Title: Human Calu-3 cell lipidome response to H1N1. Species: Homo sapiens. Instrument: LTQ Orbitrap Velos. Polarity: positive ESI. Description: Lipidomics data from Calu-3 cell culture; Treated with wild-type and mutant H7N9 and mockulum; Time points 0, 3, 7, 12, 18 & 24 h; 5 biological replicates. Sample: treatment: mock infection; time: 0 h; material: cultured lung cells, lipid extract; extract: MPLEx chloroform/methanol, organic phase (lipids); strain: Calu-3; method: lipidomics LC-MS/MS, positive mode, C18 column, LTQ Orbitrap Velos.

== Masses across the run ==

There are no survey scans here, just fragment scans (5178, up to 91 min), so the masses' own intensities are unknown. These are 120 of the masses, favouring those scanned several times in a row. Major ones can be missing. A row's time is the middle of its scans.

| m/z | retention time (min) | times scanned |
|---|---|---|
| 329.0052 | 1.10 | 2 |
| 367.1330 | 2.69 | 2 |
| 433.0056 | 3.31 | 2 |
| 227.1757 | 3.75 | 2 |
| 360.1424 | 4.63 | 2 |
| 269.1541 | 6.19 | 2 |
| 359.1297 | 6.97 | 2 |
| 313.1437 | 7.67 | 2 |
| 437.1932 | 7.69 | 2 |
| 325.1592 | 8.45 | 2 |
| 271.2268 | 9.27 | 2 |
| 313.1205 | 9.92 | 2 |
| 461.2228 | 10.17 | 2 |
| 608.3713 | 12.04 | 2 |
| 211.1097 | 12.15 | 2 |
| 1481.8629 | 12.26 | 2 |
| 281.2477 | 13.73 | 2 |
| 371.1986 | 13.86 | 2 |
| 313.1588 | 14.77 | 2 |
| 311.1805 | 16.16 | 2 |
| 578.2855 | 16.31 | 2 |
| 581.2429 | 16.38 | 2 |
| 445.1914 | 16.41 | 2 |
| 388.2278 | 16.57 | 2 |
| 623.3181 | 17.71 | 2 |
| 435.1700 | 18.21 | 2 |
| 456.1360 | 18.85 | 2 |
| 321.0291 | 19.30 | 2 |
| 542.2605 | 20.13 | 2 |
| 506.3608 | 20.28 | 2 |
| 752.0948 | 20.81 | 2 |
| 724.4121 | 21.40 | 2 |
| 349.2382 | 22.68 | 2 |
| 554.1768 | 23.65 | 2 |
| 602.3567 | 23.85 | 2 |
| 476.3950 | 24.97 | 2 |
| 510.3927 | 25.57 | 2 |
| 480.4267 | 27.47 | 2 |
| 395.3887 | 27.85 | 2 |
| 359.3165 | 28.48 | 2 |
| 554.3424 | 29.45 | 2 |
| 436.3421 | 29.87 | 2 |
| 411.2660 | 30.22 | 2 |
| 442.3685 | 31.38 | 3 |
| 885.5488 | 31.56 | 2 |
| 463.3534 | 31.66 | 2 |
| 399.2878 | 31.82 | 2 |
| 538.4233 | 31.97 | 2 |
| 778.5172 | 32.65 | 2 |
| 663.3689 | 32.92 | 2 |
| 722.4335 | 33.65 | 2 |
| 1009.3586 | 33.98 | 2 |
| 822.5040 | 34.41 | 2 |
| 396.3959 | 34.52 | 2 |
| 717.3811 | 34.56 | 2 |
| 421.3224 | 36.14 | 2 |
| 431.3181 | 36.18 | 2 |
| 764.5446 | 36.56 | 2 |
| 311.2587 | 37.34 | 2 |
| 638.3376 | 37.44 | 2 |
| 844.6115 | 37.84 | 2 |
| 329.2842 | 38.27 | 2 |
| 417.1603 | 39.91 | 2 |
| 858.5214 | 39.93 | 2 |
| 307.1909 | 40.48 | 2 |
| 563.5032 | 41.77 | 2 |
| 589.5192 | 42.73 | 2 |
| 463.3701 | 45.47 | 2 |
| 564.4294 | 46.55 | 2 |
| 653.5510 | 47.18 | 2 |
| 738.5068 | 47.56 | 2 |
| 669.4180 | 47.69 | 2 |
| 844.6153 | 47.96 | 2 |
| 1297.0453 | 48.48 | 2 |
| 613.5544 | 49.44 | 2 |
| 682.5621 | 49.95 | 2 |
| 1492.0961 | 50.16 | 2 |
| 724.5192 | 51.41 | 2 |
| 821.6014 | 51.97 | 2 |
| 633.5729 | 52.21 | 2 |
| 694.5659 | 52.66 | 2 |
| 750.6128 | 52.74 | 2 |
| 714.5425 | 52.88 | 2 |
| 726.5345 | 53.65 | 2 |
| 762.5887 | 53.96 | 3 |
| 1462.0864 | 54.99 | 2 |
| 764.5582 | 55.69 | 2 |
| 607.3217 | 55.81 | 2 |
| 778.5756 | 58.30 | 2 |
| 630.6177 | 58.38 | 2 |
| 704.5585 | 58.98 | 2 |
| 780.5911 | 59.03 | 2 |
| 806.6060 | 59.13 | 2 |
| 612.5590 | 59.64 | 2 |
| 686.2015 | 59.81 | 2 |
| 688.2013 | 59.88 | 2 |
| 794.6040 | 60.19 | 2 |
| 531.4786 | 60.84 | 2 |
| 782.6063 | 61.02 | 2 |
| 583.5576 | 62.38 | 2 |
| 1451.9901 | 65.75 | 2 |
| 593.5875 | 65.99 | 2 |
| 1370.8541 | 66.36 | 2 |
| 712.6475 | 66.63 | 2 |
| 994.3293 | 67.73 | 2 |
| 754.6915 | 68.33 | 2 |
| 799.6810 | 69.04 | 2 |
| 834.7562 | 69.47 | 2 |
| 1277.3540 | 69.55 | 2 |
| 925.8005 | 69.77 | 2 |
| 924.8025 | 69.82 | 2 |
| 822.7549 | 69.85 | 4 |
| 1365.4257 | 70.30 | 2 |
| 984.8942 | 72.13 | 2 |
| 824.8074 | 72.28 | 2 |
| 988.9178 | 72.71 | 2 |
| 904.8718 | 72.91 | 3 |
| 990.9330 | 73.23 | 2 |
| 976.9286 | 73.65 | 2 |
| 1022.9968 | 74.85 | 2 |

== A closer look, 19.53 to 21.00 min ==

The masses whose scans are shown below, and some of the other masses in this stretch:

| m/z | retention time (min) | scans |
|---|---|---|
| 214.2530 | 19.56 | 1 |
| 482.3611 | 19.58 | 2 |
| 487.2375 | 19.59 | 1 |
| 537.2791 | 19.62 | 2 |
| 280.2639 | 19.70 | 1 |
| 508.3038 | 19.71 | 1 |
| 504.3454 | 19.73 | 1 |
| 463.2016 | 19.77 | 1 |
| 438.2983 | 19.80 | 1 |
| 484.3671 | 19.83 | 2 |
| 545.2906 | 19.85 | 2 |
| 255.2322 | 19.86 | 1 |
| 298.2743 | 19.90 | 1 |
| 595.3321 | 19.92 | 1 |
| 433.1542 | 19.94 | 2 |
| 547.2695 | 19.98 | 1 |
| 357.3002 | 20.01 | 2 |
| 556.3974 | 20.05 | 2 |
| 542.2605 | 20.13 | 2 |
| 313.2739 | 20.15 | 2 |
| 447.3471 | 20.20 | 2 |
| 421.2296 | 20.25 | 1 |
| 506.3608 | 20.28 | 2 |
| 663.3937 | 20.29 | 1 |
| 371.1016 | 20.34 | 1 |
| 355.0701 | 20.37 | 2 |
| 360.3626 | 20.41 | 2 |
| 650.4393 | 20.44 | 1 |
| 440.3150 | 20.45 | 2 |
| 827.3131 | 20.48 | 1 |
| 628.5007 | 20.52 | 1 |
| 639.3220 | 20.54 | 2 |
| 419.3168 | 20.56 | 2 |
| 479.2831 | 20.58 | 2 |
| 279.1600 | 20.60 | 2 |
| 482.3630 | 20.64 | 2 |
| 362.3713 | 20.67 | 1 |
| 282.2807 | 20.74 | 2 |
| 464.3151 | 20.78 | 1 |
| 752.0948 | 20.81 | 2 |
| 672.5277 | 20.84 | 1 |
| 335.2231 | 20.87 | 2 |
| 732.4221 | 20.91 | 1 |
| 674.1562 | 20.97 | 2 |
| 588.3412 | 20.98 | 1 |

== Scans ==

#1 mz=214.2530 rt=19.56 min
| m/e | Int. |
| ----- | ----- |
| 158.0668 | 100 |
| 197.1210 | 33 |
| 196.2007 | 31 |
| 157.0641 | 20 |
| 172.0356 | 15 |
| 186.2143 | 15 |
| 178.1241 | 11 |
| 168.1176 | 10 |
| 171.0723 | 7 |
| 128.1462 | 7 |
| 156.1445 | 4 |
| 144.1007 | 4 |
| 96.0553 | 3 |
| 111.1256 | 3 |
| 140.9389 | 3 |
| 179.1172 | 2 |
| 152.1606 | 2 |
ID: Composition C14H32N+; not identified further. Some main peaks are unassigned, so the spectrum may be mixed.

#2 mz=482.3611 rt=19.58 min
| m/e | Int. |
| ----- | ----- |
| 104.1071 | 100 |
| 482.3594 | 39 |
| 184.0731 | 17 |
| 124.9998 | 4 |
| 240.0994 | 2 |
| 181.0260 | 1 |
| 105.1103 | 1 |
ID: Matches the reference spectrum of LPC O-16:0: C24H52NO6P, ion [M+H]+. Ambiguous: PC O-16:0 fits too.
Annotated peaks: m/z 104.1071 C5H14NO+; m/z 124.9998 C2H6O4P+; m/z 181.0260 C5H10O5P+; m/z 184.0731 C5H15NO4P+; m/z 240.0994 C8H19NO5P+; m/z 482.3594 C24H53NO6P+ (precursor)

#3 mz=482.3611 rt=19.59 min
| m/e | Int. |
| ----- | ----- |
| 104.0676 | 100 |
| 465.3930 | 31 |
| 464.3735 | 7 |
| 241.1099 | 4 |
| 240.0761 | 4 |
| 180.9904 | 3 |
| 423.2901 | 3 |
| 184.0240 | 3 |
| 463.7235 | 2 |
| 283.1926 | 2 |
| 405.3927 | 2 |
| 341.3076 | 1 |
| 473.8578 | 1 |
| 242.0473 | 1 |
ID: Best ion formula, uncertain: C24H53NO6P+.

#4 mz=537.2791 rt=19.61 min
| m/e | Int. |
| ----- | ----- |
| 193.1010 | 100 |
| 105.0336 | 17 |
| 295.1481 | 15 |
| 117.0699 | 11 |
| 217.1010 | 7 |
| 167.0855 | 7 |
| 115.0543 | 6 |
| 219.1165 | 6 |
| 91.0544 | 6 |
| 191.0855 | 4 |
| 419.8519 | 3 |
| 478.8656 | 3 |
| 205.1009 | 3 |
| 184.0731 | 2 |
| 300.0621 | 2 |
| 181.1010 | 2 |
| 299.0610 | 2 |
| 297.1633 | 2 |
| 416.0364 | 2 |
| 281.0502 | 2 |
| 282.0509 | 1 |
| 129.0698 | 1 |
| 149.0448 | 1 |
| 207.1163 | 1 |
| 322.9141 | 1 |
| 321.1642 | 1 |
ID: Low-mass fragments fit 117.0699 C9H9+, 115.0543 C9H7+, 91.0544 C7H7+. Formula candidates: C31H41N2O4S+, score 0.11.

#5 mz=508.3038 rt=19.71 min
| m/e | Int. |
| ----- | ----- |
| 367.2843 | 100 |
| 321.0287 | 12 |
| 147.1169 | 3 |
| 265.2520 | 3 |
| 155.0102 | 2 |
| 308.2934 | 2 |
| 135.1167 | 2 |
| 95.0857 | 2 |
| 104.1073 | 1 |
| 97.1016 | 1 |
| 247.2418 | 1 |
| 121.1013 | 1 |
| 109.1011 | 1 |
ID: Composition C24H47NO8P+; not identified further.
Annotated peaks: m/z 367.2843 C22H39O4+ loss of C2H8NO4P

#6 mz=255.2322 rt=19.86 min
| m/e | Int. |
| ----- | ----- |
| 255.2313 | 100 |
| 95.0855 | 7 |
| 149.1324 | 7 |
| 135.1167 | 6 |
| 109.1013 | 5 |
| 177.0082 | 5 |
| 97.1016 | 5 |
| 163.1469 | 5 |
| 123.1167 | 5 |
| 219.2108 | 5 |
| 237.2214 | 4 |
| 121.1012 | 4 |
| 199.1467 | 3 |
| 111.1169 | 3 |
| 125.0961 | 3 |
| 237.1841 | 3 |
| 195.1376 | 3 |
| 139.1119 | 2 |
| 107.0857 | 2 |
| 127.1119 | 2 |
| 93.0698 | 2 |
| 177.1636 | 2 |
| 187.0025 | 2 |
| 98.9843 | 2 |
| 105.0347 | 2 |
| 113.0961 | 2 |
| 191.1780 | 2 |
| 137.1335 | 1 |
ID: Composition C16H31O2+; not identified further.
Annotated peaks: m/z 93.0698 C7H9+; m/z 95.0855 C7H11+ loss of C9H20O2; m/z 97.1016 C7H13+ loss of C9H18O2; m/z 107.0857 C8H11+; m/z 109.1013 C8H13+ loss of C8H18O2; m/z 111.1169 C8H15+ loss of C8H16O2; m/z 113.0961 C7H13O+ loss of C9H18O; m/z 121.1012 C9H13+; m/z 123.1167 C9H15+ loss of C7H16O2; m/z 125.0961 C8H13O+ loss of C8H18O; m/z 127.1119 C8H15O+ loss of C8H16O; m/z 135.1167 C10H15+; m/z 139.1119 C9H15O+ loss of C7H16O; m/z 177.1636 C13H21+; m/z 219.2108 C16H27+ loss of 2 H2O; m/z 237.2214 C16H29O+ loss of H2O; m/z 255.2313 C16H31O2+ (precursor)

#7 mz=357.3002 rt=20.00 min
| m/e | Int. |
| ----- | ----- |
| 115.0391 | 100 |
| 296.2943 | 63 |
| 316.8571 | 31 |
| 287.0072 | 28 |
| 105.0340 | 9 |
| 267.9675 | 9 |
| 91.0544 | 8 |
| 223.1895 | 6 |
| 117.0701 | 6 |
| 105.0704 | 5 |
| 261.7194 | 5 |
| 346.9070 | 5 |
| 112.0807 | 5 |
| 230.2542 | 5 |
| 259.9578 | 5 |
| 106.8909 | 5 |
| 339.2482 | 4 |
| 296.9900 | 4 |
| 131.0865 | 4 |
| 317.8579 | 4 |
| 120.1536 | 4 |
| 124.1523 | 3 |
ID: Likely formula C21H40O4 ([M+H]+, ion C21H41O4+).

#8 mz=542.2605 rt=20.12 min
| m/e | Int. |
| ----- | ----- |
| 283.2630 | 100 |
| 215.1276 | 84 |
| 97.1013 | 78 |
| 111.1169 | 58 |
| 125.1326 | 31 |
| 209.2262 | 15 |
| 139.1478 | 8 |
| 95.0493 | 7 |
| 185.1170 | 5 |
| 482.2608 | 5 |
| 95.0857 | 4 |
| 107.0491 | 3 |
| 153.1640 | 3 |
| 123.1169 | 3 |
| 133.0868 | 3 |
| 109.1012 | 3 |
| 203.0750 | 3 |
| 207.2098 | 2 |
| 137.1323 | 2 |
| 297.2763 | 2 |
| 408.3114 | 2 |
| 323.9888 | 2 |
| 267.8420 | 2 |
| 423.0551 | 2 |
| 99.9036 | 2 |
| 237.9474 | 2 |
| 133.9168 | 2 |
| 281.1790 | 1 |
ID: Best formula C26H36O11 as [M+NH4]+; not identified further.
Annotated peaks: m/z 95.0493 C6H7O+; m/z 97.1013 C7H13+; m/z 111.1169 C8H15+; m/z 125.1326 C9H17+; m/z 139.1478 C10H19+; m/z 185.1170 C10H17O3+; m/z 209.2262 C15H29+; m/z 215.1276 C11H19O4+; m/z 283.2630 C18H35O2+

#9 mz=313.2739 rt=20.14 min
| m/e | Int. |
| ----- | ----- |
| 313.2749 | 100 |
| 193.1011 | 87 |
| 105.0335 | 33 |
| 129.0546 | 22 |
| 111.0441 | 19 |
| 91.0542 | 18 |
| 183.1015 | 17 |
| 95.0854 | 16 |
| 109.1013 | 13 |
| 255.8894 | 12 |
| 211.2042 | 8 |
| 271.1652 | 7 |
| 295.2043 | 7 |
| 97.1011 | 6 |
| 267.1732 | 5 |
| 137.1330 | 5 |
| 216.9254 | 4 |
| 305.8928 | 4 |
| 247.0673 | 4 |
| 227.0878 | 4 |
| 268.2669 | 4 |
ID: Composition C19H37O3+; not identified further. This scan alone may not settle the call.

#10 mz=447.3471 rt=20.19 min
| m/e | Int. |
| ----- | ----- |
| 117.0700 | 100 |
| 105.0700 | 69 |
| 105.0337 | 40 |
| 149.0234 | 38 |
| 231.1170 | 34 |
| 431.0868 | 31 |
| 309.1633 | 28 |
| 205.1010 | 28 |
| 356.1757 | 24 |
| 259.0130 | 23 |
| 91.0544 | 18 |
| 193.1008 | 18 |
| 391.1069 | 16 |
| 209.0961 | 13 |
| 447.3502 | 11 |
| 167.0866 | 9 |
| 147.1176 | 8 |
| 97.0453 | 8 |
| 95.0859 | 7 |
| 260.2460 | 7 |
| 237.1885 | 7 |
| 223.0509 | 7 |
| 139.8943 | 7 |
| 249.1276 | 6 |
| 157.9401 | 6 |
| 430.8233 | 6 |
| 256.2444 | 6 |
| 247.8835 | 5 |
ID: Composition C28H47O4+; not identified further.
Annotated peaks: m/z 91.0544 C7H7+; m/z 95.0859 C7H11+; m/z 105.0337 C7H5O+; m/z 105.0700 C8H9+; m/z 117.0700 C9H9+; m/z 147.1176 C11H15+; m/z 149.0234 C8H5O3+; m/z 193.1008 C15H13+; m/z 205.1010 C16H13+; m/z 209.0961 C15H13O+; m/z 447.3502 C28H47O4+ (precursor)

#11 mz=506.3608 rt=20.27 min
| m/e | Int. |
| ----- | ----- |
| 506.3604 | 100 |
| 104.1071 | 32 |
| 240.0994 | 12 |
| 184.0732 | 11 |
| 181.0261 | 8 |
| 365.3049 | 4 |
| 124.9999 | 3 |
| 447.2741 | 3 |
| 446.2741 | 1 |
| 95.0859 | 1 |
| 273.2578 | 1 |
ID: Likely formula C26H52NO6P ([M+H]+, ion C26H53NO6P+). Likely class: Glycerophospholipids.
Annotated peaks: m/z 104.1071 C5H14NO+; m/z 124.9999 C2H6O4P+; m/z 181.0261 C5H10O5P+; m/z 184.0732 C5H15NO4P+; m/z 240.0994 C8H19NO5P+; m/z 365.3049 C23H41O3+; m/z 506.3604 C26H53NO6P+ (precursor)

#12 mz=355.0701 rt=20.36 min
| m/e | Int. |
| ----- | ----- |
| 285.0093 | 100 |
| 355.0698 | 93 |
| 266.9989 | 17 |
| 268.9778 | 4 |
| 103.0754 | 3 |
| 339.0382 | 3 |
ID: Reads as siloxane background ion.

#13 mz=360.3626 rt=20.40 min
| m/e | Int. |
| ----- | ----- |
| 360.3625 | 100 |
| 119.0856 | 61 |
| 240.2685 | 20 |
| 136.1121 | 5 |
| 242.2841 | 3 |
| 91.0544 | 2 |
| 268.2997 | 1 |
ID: [M]+ of C25H46N; a weak lead is (4-ethylphenyl)methyl-dimethyl-tetradecylazanium, CCCCCCCCCCCCCC[N+](C)(C)Cc1ccc(CC)cc1 or something close to it.
Annotated peaks: m/z 119.0856 C9H11+; m/z 136.1121 C9H14N+; m/z 240.2685 C16H34N+ loss of C9H12; m/z 242.2841 C16H36N+ loss of C9H10; m/z 360.3625 C25H46N+ (precursor)
Ranked candidates for C25H46N [M]+: (4-ethylphenyl)methyl-dimethyl-tetradecylazanium, CCCCCCCCCCCCCC[N+](C)(C)Cc1ccc(CC)cc1, p=0.37; none of these, p=0.63

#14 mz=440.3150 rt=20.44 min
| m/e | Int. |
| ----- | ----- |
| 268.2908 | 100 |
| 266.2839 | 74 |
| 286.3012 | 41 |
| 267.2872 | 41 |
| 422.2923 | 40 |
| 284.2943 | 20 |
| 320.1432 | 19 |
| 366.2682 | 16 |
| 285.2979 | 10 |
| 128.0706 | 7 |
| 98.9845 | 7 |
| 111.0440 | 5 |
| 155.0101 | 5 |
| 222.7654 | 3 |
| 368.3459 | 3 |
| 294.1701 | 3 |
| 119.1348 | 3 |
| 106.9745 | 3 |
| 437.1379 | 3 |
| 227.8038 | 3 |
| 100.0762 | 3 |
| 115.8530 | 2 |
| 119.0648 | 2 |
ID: Low-mass fragments fit 128.0706 C6H10NO2+, 111.0440 C6H7O2+.

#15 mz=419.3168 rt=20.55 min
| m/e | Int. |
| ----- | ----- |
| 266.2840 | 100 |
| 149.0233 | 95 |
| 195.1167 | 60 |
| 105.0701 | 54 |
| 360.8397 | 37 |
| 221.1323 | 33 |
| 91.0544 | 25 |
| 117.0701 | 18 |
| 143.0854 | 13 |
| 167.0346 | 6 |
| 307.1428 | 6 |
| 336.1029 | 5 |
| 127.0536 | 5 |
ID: Likely formula C26H42O4 ([M+H]+, ion C26H43O4+).
Annotated peaks: m/z 91.0544 C7H7+; m/z 105.0701 C8H9+; m/z 117.0701 C9H9+; m/z 127.0536 C10H7+; m/z 143.0854 C11H11+; m/z 149.0233 C8H5O3+; m/z 167.0346 C8H7O4+; m/z 195.1167 C15H15+; m/z 221.1323 C17H17+
Ranked candidates for C26H42O4 [M+H]+: Diisononyl phthalate, CC(C)CCCCCCOC(=O)c1ccccc1C(=O)OCCCCCCC(C)C, p=0.18; 2-octadecoxycarbonylbenzoic acid, CCCCCCCCCCCCCCCCCCOC(=O)c1ccccc1C(=O)O, p=0.05; Octyl decyl phthalate, CCCCCCCCCCOC(=O)c1ccccc1C(=O)OCCCCCCCC, p=0.04; 2-(16-methylheptadecoxycarbonyl)benzoic acid, CC(C)CCCCCCCCCCCCCCCOC(=O)c1ccccc1C(=O)O, p=0.03; none of these, p=0.70

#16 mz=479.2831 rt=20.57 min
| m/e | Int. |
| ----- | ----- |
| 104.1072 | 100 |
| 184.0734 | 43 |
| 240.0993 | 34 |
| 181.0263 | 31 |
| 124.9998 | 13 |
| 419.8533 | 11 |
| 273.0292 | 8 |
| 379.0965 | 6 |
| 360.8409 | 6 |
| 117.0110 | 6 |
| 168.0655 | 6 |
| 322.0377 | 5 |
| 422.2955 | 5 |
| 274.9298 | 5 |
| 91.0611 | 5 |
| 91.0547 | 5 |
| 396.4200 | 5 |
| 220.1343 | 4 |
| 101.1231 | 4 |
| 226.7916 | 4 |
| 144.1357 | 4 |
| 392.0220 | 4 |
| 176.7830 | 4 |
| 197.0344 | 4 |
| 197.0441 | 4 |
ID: Low-mass fragments fit 168.0655 C8H10NO3+, 104.1072 C5H14NO+. Commonly read as 104.1072 (choline), though other structures fit.

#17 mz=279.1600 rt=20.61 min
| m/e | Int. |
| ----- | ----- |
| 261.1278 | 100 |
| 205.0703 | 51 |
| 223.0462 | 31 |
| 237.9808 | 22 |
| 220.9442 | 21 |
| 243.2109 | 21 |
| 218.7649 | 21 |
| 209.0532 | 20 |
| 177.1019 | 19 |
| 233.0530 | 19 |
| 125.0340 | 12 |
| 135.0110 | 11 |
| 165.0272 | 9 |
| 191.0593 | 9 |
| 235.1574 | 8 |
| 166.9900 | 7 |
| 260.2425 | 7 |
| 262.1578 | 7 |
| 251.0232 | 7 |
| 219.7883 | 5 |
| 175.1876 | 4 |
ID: Composition C16H23O4+; not identified further. This scan alone may not settle the call. Some main peaks are unassigned, so the spectrum may be mixed.

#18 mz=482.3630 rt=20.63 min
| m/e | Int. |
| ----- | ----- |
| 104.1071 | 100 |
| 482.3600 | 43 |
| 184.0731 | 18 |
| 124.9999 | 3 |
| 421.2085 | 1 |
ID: Probably LPC O-16:0, C24H52NO6P, as [M+H]+.
Annotated peaks: m/z 104.1071 C5H14NO+; m/z 184.0731 C5H15NO4P+; m/z 482.3600 C24H53NO6P+ (precursor)

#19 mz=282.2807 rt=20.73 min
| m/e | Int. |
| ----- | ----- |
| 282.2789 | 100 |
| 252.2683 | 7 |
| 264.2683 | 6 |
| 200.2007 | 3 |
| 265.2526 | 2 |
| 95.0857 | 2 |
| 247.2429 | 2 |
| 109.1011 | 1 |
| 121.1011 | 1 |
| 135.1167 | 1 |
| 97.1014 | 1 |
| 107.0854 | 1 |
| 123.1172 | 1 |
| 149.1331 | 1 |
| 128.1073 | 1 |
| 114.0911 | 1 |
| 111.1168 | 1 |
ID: Composition C18H36NO+; not identified further.
Annotated peaks: m/z 95.0857 C7H11+ loss of C11H25NO; m/z 97.1014 C7H13+ loss of C11H23NO; m/z 107.0854 C8H11+; m/z 109.1011 C8H13+ loss of C10H23NO; m/z 111.1168 C8H15+ loss of C10H21NO; m/z 114.0911 C6H12NO+ loss of C12H24; m/z 121.1011 C9H13+; m/z 123.1172 C9H15+ loss of C9H21NO; m/z 128.1073 C7H14NO+ loss of C11H22; m/z 135.1167 C10H15+; m/z 149.1331 C11H17+; m/z 200.2007 C12H26NO+ loss of C6H10; m/z 247.2429 C18H31+ loss of H2O + NH3; m/z 252.2683 C17H34N+ loss of CH2O; m/z 264.2683 C18H34N+ loss of H2O; m/z 265.2526 C18H33O+ loss of NH3; m/z 282.2789 C18H36NO+ (precursor)

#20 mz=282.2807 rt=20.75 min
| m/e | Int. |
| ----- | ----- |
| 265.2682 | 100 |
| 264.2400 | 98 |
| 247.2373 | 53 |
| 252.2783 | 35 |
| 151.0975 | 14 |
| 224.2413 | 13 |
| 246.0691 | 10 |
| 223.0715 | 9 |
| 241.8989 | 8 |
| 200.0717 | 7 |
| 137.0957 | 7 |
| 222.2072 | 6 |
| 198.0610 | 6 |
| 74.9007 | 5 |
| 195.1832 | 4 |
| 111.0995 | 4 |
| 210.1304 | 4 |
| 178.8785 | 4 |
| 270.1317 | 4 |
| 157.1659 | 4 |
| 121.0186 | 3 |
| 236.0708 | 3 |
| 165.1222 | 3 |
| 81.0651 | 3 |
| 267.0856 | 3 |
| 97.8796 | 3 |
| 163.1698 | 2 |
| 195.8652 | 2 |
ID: Composition C18H36NO+; not identified further. This scan alone may not settle the call. Some main peaks are unassigned, so the spectrum may be mixed.

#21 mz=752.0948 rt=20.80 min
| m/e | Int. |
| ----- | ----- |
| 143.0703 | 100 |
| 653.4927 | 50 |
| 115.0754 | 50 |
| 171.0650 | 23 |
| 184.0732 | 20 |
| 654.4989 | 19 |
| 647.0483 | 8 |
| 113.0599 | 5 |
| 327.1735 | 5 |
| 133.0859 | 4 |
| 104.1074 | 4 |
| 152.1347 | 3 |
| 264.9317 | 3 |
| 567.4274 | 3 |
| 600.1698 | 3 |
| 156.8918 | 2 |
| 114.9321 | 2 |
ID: Low-mass fragments fit 143.0703 C7H11O3+, 115.0754 C6H11O2+.

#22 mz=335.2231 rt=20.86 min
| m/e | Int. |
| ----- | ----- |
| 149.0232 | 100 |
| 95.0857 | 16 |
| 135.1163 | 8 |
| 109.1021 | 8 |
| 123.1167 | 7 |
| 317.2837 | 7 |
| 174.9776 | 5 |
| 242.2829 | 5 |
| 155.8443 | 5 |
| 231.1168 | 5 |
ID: Best ion formula, uncertain: C20H31O4+.
Annotated peaks: m/z 95.0857 C7H11+; m/z 109.1021 C8H13+; m/z 123.1167 C9H15+; m/z 135.1163 C10H15+; m/z 149.0232 C8H5O3+ loss of C12H26O

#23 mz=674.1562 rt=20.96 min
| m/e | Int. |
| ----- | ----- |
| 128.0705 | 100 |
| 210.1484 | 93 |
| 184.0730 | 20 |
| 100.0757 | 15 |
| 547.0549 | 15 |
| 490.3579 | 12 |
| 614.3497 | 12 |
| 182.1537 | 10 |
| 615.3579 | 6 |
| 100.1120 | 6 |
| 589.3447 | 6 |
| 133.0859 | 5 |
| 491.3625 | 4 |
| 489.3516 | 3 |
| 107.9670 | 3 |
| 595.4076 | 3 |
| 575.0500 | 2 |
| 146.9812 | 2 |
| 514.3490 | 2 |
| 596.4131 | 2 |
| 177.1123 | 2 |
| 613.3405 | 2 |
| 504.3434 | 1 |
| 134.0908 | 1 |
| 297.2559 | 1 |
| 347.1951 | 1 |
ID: Formula candidates: C27H32NO19+, score 0.87. Assuming C27H32NO19+: fragments: 547.0549 C20H19O18+, 210.1484 C12H20NO2+, 182.1537 C11H20NO+, 133.0859 C6H13O3+.

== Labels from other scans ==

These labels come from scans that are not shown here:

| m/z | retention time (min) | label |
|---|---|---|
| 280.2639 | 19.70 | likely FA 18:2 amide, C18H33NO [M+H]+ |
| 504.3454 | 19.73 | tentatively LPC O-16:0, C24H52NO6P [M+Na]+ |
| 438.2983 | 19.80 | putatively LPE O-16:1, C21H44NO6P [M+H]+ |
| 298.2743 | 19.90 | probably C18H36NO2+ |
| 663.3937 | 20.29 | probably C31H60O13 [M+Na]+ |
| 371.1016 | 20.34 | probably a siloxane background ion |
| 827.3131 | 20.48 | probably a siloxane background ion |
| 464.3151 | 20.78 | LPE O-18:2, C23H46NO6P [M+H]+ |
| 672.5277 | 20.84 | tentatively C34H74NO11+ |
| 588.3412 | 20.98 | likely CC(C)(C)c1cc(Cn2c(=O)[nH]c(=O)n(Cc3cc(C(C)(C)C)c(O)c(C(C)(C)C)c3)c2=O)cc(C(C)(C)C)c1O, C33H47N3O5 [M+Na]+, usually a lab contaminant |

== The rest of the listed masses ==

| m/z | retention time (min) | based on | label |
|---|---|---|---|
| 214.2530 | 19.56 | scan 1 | probably C14H32N+ (the spectrum may be mixed) |
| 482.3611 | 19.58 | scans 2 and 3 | putatively LPC O-16:0 or an isomer, C24H52NO6P [M+H]+ |
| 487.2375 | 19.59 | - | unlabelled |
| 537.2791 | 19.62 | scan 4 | unlabelled |
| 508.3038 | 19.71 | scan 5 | C24H47NO8P+ |
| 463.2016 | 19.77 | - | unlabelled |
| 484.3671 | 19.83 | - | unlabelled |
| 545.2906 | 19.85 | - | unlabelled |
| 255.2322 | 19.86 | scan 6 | C16H31O2+ |
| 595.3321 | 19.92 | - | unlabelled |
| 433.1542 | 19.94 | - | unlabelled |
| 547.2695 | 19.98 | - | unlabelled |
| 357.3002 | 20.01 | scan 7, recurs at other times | probably C21H40O4 [M+H]+ (perhaps background, or a peak's tail) |
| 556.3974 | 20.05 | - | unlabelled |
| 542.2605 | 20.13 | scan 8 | probably C26H36O11 [M+NH4]+ |
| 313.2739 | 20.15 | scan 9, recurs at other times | probably C19H37O3+ (perhaps background, or a peak's tail) |
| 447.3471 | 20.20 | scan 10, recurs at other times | C28H47O4+ (perhaps background, or a peak's tail) |
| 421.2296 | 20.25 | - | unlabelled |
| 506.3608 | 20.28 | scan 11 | probably C26H52NO6P [M+H]+ |
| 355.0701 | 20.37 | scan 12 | probably a siloxane background ion |
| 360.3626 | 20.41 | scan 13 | tentatively (4-ethylphenyl)methyl-dimethyl-tetradecylazanium or an isomer, C25H46N [M]+, usually a lab contaminant |
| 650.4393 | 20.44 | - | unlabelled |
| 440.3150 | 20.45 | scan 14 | unlabelled |
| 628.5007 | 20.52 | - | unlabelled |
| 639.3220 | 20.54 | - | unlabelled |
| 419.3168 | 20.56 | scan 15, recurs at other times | probably C26H42O4 [M+H]+ (perhaps background, or a peak's tail) |
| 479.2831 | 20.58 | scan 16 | unlabelled |
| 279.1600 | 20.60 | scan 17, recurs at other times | probably C16H23O4+ (the spectrum may be mixed) (perhaps background, or a peak's tail) |
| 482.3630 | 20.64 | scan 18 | likely LPC O-16:0, C24H52NO6P [M+H]+ |
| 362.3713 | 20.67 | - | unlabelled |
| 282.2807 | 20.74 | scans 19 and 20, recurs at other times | C18H36NO+ (perhaps background, or a peak's tail) |
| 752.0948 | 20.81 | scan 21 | unlabelled |
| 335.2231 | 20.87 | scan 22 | tentatively C20H31O4+ |
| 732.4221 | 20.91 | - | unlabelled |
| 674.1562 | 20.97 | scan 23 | unlabelled |